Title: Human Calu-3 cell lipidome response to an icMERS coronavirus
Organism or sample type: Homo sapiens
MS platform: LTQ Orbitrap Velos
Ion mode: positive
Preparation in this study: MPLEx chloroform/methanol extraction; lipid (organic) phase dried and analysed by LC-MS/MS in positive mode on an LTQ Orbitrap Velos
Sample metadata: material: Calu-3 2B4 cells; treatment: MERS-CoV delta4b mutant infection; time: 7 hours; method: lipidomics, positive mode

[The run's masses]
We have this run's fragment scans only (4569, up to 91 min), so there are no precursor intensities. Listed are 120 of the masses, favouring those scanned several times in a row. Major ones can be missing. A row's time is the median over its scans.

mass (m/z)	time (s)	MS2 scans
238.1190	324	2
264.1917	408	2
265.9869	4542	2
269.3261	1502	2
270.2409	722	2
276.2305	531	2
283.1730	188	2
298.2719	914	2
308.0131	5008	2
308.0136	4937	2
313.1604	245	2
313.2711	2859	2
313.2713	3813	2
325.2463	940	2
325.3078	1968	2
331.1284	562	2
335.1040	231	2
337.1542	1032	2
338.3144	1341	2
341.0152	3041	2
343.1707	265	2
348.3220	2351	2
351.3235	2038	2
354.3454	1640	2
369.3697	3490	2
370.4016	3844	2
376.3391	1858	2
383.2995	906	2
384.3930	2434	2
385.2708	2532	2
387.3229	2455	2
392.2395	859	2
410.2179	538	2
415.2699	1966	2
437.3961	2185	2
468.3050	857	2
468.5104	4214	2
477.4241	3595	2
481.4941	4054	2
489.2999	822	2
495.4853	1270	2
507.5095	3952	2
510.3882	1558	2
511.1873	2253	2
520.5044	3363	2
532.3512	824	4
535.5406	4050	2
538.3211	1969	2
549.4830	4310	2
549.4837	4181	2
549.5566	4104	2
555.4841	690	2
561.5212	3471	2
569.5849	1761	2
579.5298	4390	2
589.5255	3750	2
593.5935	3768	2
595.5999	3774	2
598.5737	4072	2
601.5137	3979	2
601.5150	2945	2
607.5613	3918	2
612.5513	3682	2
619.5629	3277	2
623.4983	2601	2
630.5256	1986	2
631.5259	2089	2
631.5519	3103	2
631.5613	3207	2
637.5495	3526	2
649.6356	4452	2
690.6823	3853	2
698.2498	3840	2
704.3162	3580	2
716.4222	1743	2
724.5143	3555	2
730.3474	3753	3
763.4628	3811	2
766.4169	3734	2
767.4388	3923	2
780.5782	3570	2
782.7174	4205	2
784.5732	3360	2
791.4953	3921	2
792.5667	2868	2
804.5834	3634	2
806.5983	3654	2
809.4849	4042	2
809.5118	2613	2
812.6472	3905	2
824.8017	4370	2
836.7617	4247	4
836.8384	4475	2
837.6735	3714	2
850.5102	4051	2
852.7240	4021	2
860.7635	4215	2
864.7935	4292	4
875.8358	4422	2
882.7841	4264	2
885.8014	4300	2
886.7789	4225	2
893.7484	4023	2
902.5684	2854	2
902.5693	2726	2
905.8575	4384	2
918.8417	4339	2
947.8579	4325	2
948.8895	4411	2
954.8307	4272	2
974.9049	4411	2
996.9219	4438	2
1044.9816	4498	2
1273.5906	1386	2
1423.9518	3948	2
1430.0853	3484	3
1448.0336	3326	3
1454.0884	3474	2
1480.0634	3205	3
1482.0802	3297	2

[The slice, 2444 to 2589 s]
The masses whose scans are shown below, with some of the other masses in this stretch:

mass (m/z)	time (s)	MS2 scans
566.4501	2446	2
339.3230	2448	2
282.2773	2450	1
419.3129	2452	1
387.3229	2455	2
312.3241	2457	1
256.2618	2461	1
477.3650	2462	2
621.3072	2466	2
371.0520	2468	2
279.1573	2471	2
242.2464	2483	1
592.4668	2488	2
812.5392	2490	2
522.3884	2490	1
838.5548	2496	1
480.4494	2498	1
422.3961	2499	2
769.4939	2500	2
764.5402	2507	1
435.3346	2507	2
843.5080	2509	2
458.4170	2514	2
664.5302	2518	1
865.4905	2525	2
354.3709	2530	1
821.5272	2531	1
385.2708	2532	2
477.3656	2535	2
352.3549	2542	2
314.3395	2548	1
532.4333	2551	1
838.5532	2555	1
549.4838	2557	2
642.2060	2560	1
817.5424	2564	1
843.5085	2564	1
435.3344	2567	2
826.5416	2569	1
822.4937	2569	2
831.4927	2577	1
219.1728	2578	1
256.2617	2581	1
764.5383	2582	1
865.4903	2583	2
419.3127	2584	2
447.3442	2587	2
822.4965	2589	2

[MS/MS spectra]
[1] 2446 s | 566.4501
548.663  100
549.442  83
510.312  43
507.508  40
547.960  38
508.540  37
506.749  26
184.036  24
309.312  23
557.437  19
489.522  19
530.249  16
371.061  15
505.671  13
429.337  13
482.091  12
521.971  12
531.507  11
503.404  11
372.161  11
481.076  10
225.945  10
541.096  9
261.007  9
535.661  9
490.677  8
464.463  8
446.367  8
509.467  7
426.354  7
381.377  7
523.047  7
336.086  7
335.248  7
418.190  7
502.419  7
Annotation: Composition C30H65NO6P+; not identified further. A better scan would help confirm this. Some main peaks are unassigned, so the spectrum may be mixed.

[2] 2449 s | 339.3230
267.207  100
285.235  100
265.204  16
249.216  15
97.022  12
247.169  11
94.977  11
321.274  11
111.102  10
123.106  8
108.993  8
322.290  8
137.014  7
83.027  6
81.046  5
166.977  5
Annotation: Composition C22H43O2+; not identified further. A better scan would help confirm this. Some main peaks are unassigned, so the spectrum may be mixed.

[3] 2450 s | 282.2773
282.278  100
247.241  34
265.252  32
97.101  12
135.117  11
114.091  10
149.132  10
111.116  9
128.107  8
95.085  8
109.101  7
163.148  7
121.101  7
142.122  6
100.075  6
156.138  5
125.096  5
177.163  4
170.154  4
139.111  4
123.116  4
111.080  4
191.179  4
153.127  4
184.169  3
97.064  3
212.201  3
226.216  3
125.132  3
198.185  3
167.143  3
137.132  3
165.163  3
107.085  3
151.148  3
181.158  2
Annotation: A weak lead: FA 18:1 amide, C18H35NO, [M+H]+.
Peak formulas, by exact mass:
95.085: C7H11+
97.064: C6H9O+
97.101: C7H13+
100.075: C5H10NO+
107.085: C8H11+
109.101: C8H13+
111.080: C7H11O+
111.116: C8H15+
114.091: C6H12NO+
121.101: C9H13+
123.116: C9H15+
125.096: C8H13O+
125.132: C9H17+
128.107: C7H14NO+
135.117: C10H15+
137.132: C10H17+
139.111: C9H15O+
142.122: C8H16NO+
149.132: C11H17+
151.148: C11H19+
153.127: C10H17O+
156.138: C9H18NO+
165.163: C12H21+
167.143: C11H19O+
170.154: C10H20NO+
181.158: C12H21O+
184.169: C11H22NO+ (loss of C7H14)
198.185: C12H24NO+ (loss of C6H12)
212.201: C13H26NO+ (loss of C5H10)
226.216: C14H28NO+ (loss of C4H8)
247.241: C18H31+ (loss of H2O + NH3)
265.252: C18H33O+ (loss of NH3)
282.278: C18H36NO+ precursor

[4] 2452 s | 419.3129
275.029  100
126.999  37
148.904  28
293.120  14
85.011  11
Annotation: Tentative composition C26H43O4+. A better scan would help confirm this. Some main peaks are unassigned, so the spectrum may be mixed.

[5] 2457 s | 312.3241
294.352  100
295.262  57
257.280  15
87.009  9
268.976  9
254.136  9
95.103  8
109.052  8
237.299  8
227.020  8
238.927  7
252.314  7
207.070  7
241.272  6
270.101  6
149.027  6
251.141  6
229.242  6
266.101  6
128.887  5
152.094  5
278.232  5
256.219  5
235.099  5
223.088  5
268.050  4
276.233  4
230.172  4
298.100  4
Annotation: Tentative composition C20H42NO+. A better scan would help confirm this.

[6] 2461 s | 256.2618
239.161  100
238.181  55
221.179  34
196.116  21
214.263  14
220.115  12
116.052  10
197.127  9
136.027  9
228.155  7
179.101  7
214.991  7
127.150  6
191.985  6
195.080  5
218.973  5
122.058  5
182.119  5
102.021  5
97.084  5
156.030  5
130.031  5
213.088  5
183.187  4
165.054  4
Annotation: Tentative composition C16H34NO+. Some main peaks are unassigned, so the spectrum may be mixed.

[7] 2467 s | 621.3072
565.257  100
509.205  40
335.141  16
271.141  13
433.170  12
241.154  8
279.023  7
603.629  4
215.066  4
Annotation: Composition C33H51O7P2+; not identified further. A better scan would help confirm this. Some main peaks are unassigned, so the spectrum may be mixed.

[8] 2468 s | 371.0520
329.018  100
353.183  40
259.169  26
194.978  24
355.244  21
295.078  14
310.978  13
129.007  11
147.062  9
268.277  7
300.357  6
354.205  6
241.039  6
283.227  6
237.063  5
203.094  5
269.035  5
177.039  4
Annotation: Reads as metal adduct ion. A better scan would help confirm this.

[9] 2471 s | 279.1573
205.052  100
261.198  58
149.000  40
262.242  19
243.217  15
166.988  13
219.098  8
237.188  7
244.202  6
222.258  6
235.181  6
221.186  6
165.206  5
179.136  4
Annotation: Composition C16H23O4+; not identified further. A better scan would help confirm this. Some main peaks are unassigned, so the spectrum may be mixed.

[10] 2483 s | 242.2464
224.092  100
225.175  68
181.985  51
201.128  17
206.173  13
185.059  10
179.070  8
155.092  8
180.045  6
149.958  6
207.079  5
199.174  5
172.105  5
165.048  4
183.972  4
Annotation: Tentative composition C15H32NO+. A better scan would help confirm this. Some main peaks are unassigned, so the spectrum may be mixed.

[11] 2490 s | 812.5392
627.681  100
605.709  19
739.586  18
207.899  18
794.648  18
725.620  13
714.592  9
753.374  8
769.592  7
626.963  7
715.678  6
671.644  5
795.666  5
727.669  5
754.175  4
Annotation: Tentative composition C44H79NO10P+. A better scan would help confirm this. Some main peaks are unassigned, so the spectrum may be mixed.

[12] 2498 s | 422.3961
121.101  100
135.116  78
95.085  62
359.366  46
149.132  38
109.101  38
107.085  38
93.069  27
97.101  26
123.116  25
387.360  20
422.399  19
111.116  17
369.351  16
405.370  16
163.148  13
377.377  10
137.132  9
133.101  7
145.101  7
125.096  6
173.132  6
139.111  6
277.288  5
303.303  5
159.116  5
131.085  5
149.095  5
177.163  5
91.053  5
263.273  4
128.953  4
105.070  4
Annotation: Tentative composition C27H52NO2+.
Peak formulas, by exact mass:
91.053: C7H7+
93.069: C7H9+
95.085: C7H11+
97.101: C7H13+
105.070: C8H9+
107.085: C8H11+
109.101: C8H13+
111.116: C8H15+
121.101: C9H13+
123.116: C9H15+
125.096: C8H13O+
131.085: C10H11+
133.101: C10H13+
135.116: C10H15+
137.132: C10H17+
139.111: C9H15O+
145.101: C11H13+
149.095: C10H13O+
149.132: C11H17+
159.116: C12H15+
163.148: C12H19+
173.132: C13H17+
177.163: C13H21+
263.273: C19H35+
277.288: C20H37+
303.303: C22H39+
359.366: C26H47+ (loss of CH5NO2)
369.351: C27H45+ (loss of 2 H2O + NH3)
377.377: C26H49O+ (loss of CH3NO)
387.360: C27H47O+ (loss of H2O + NH3)
405.370: C27H49O2+ (loss of NH3)
422.399: C27H52NO2+ precursor

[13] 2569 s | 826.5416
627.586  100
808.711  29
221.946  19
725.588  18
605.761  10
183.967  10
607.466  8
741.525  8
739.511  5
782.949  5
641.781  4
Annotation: Tentative composition C41H81NO13P+. This ion alone may not settle the call.

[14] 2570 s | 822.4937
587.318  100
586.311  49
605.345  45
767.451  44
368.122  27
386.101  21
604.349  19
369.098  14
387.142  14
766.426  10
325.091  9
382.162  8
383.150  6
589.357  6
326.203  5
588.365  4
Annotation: Tentative composition C44H72NO13+.
Peak formulas, by exact mass:
325.091: C15H17O8+
369.098: C23H15NO4+•
382.162: C22H24NO5+
386.101: C23H16NO5+
387.142: C21H23O7+
586.311: C33H46O9+•
587.318: C33H47O9+
589.357: C30H53O11+

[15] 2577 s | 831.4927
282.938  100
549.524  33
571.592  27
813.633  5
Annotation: Composition C41H77NaO13P+; not identified further. A better scan would help confirm this. Some main peaks are unassigned, so the spectrum may be mixed.

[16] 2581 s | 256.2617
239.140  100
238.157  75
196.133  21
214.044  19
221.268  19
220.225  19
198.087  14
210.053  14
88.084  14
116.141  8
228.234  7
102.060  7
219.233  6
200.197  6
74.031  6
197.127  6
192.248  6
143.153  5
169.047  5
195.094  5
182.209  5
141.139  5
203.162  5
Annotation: Tentative composition C16H34NO+. Some main peaks are unassigned, so the spectrum may be mixed.

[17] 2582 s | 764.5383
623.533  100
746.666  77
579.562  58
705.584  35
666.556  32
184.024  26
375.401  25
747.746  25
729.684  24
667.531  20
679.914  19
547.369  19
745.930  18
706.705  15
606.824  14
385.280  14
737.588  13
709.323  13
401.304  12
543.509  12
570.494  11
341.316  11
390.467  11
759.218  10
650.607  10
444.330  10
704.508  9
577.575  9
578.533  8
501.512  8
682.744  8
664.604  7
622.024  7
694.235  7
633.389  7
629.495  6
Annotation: Tentative composition C40H79NO10P+.

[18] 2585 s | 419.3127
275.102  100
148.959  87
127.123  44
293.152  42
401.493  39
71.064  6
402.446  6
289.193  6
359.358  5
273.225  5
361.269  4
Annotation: Composition C26H43O4+; not identified further. A better scan would help confirm this. Some main peaks are unassigned, so the spectrum may be mixed.

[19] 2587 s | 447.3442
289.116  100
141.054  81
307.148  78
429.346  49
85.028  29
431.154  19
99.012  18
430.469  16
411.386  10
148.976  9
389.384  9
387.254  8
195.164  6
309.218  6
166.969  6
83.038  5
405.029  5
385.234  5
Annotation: Tentative composition C28H47O4+. Some main peaks are unassigned, so the spectrum may be mixed.

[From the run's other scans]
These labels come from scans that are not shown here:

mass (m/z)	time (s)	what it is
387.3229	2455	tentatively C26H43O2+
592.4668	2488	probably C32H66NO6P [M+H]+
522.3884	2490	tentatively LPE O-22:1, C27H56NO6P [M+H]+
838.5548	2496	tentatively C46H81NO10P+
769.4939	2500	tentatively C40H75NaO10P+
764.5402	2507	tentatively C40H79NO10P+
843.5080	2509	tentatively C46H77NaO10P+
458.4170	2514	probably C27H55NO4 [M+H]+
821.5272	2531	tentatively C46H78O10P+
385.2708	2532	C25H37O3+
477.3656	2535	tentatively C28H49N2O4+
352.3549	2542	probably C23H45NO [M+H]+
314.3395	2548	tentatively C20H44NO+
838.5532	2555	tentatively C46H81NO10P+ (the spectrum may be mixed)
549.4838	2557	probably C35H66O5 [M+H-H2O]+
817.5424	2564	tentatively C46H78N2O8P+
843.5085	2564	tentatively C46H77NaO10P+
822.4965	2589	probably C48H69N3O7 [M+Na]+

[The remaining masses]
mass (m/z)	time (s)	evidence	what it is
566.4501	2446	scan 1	probably C30H65NO6P+ (the spectrum may be mixed)
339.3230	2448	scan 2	probably C22H43O2+ (the spectrum may be mixed)
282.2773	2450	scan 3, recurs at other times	tentatively FA 18:1 amide, C18H35NO [M+H]+, usually a lab contaminant (perhaps background, or a peak's tail)
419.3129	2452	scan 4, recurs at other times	tentatively C26H43O4+ (the spectrum may be mixed) (perhaps background, or a peak's tail)
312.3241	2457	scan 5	tentatively C20H42NO+
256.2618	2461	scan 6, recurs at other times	tentatively C16H34NO+ (the spectrum may be mixed) (perhaps background, or a peak's tail)
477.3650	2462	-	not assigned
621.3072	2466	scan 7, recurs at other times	probably C33H51O7P2+ (the spectrum may be mixed) (perhaps background, or a peak's tail)
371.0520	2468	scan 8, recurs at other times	probably a metal adduct ion (perhaps background, or a peak's tail)
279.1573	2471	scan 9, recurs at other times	probably C16H23O4+ (the spectrum may be mixed) (perhaps background, or a peak's tail)
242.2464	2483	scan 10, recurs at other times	tentatively C15H32NO+ (the spectrum may be mixed) (perhaps background, or a peak's tail)
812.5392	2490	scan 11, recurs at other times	tentatively C44H79NO10P+ (the spectrum may be mixed) (perhaps background, or a peak's tail)
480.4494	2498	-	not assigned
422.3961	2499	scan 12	tentatively C27H52NO2+
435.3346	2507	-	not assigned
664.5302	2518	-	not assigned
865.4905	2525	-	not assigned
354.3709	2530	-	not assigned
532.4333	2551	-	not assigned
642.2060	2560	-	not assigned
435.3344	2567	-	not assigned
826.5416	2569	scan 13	tentatively C41H81NO13P+
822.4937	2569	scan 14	tentatively C44H72NO13+
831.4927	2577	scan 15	probably C41H77NaO13P+ (the spectrum may be mixed)
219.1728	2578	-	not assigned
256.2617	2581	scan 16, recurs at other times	tentatively C16H34NO+ (the spectrum may be mixed) (perhaps background, or a peak's tail)
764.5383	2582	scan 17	tentatively C40H79NO10P+
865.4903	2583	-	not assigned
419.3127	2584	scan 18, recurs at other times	probably C26H43O4+ (the spectrum may be mixed) (perhaps background, or a peak's tail)
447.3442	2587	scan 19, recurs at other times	tentatively C28H47O4+ (the spectrum may be mixed) (perhaps background, or a peak's tail)